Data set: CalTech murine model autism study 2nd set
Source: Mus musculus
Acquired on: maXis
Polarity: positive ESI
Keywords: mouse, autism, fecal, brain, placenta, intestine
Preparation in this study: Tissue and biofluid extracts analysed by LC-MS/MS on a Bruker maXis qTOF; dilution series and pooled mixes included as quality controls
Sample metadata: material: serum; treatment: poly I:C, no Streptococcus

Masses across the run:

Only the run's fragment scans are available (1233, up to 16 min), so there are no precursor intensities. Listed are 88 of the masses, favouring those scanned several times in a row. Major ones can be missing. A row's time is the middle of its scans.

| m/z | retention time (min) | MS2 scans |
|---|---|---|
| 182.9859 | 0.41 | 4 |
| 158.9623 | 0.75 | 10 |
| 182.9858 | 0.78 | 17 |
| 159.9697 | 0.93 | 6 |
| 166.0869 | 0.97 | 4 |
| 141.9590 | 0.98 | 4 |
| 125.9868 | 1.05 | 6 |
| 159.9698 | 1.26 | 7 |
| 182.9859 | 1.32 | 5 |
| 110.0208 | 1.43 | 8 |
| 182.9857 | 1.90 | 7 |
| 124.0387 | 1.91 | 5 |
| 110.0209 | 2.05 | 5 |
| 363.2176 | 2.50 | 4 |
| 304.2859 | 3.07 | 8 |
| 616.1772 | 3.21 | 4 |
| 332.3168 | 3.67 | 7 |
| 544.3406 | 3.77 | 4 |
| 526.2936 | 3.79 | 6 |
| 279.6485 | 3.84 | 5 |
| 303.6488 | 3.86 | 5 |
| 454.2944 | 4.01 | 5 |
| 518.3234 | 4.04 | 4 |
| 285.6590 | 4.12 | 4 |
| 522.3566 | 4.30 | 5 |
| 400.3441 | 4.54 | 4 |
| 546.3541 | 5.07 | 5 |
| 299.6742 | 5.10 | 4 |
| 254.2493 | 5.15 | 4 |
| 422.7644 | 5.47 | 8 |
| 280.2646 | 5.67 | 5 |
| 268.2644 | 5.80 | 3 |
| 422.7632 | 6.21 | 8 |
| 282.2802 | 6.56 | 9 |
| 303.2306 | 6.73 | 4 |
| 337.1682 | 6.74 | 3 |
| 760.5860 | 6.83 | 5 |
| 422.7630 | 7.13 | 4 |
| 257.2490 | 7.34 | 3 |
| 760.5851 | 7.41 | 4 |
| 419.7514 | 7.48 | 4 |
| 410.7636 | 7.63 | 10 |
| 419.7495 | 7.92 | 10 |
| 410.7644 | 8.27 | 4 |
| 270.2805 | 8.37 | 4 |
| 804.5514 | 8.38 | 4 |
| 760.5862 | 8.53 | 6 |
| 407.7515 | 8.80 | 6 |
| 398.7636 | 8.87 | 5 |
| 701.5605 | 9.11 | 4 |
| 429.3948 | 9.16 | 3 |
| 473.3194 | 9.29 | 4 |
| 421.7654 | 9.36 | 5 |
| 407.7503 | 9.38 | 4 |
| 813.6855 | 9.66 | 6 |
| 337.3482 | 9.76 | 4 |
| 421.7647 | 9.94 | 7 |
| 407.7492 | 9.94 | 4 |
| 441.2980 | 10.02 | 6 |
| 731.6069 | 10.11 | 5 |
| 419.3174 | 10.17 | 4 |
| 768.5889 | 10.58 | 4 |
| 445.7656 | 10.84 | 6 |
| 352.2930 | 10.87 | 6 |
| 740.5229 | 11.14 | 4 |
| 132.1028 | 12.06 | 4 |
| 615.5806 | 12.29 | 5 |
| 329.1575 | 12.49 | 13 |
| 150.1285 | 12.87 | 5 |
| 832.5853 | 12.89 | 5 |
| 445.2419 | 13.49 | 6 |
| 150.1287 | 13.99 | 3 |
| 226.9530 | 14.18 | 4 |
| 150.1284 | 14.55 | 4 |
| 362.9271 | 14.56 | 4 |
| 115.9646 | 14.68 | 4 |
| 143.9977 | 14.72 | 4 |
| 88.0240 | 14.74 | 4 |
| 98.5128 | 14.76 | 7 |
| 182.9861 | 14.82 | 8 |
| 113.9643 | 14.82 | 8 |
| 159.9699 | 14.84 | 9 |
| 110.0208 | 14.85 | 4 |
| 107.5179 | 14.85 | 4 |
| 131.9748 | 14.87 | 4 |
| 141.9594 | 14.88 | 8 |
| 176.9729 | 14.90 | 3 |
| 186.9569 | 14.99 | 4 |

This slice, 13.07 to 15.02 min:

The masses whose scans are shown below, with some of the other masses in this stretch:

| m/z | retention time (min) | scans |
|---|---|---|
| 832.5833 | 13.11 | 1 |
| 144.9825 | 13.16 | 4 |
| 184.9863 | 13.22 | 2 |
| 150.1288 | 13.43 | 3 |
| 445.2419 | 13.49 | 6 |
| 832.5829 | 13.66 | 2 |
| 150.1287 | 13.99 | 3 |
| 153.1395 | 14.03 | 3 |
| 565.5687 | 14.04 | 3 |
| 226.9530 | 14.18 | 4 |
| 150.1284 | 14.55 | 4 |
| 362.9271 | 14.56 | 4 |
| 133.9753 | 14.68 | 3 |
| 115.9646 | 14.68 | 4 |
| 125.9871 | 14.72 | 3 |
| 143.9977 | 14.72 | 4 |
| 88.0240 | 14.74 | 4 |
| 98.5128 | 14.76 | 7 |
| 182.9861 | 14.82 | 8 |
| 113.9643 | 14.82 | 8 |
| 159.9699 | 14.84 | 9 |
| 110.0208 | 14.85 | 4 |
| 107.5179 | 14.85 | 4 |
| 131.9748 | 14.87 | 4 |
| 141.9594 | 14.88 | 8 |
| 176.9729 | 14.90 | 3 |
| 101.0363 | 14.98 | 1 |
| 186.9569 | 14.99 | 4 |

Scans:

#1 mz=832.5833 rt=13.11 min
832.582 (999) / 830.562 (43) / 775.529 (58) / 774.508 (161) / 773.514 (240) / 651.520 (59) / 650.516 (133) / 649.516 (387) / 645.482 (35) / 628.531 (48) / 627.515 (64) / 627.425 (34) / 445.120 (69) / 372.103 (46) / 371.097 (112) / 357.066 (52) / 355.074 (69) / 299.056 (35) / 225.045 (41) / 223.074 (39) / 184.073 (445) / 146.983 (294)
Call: Tentative composition C46H84NNaO8P+. Estimated probability 0.61. Class: Glycerophospholipids.
Assigned peaks:
832.582 C46H84NNaO8P+ (precursor)
775.529 C43H77NaO8P+ (loss of C3H7N)
774.508 C42H74NNaO8P+ (loss of C4H10)
773.514 C43H75NaO8P+ (loss of C3H9N)
146.983 C2H5NaO4P+

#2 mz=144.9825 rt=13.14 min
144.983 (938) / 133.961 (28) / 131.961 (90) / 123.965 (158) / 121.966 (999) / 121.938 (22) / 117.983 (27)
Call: Reads as inorganic or metal-containing ion. Estimated probability 0.80.

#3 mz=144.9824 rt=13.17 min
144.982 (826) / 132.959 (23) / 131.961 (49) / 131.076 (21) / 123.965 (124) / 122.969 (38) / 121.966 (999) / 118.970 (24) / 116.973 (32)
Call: Reads as inorganic or metal-containing ion. Estimated probability 0.80.

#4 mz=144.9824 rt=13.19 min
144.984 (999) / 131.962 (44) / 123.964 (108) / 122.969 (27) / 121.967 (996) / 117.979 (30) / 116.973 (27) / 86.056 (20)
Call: Reads as inorganic or metal-containing ion. Estimated probability 0.80.

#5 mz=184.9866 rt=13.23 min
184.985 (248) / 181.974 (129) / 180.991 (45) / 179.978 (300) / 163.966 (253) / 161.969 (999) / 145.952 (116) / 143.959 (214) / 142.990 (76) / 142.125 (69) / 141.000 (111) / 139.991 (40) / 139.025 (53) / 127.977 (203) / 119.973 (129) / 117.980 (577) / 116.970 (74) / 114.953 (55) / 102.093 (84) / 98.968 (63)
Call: Reads as inorganic or metal-containing ion. Estimated probability 0.80.

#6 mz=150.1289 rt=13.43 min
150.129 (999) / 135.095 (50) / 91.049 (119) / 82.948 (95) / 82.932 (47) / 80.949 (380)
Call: Tentative composition C10H16N+.

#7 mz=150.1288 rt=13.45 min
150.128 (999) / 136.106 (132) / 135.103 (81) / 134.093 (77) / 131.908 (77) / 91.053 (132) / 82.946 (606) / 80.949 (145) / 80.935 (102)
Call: Tentative composition C10H16N+. This scan alone may not settle the call.

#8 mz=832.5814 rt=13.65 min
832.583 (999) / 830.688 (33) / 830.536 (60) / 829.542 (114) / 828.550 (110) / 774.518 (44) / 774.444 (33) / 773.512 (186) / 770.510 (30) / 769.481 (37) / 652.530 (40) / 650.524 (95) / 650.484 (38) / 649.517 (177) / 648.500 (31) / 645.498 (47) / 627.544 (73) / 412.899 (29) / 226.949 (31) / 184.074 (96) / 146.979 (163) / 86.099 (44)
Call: Likely the lipid PC O-38:5;O (C46H84NO8P, [M+Na]+).

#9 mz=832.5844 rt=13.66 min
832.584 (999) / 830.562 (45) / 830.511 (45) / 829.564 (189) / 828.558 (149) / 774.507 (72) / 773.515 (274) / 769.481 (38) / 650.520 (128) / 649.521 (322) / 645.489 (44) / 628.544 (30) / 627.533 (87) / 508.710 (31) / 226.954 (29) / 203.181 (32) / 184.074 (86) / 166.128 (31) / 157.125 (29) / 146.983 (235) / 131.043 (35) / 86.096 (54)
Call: C46H84NNaO8P+; most likely C46H84NO8P as [M+Na]+. No structure assigned. Estimated probability 0.75. Class: Glycerophospholipids.
Assigned peaks:
832.584 C46H84NNaO8P+ (precursor)
774.507 C42H74NNaO8P+ (loss of C4H10)
773.515 C43H75NaO8P+ (loss of C3H9N)
146.983 C2H5NaO4P+
86.096 C5H12N+

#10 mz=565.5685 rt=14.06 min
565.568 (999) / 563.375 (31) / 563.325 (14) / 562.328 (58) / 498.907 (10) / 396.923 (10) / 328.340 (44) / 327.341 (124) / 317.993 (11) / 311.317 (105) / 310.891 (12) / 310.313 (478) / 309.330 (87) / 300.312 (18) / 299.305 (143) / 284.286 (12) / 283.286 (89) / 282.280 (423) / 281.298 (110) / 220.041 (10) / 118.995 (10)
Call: Tentatively N-[2-(hexadecanoylamino)ethyl]octadecanamide, CCCCCCCCCCCCCCCCCC(=O)NCCNC(=O)CCCCCCCCCCCCCCC or a related isomer (C36H72N2O2, [M+H]+). Estimated probability 0.52.
Ranked candidates for C36H72N2O2 [M+H]+:
N-[2-(hexadecanoylamino)ethyl]octadecanamide, CCCCCCCCCCCCCCCCCC(=O)NCCNC(=O)CCCCCCCCCCCCCCC: 42%
other: 58%
Assigned peaks:
565.568 C36H73N2O2+ (precursor)
310.313 C20H40NO+
299.305 C18H39N2O+
282.280 C18H36NO+
281.298 C18H37N2+

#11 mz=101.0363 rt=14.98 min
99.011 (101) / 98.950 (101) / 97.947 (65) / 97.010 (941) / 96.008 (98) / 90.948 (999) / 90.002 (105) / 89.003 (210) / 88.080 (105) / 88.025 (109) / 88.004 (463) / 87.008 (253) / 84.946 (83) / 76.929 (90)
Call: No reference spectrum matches. Formula: undetermined.

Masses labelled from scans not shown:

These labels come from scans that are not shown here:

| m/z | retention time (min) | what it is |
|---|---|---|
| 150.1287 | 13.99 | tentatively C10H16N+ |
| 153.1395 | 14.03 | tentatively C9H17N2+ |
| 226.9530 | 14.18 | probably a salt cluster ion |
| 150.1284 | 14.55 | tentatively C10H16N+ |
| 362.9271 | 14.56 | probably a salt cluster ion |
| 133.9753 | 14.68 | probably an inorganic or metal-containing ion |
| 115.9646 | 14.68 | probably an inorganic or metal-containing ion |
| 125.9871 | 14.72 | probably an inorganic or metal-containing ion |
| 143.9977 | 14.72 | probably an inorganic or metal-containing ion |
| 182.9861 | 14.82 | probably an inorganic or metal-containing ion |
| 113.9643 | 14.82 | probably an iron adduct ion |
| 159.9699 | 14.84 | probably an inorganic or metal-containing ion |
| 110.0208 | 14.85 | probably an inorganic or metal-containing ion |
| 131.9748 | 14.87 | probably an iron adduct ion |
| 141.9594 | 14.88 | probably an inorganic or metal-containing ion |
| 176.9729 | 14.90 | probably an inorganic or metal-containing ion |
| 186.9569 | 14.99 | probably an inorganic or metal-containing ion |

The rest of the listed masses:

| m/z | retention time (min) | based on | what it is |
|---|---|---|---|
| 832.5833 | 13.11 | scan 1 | tentatively C46H84NNaO8P+ |
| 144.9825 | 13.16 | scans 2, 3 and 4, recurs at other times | probably an inorganic or metal-containing ion (perhaps background, or a peak's tail) |
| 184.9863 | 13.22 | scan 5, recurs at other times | probably an inorganic or metal-containing ion (perhaps background, or a peak's tail) |
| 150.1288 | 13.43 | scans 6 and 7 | tentatively C10H16N+ |
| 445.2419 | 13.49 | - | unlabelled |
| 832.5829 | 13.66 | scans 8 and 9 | likely PC O-38:5;O, C46H84NO8P [M+Na]+ |
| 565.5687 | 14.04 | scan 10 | tentatively N-[2-(hexadecanoylamino)ethyl]octadecanamide or an isomer, C36H72N2O2 [M+H]+, usually a lab contaminant |
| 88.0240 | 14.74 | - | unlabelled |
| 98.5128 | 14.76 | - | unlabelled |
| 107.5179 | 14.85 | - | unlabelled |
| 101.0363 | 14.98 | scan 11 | unlabelled |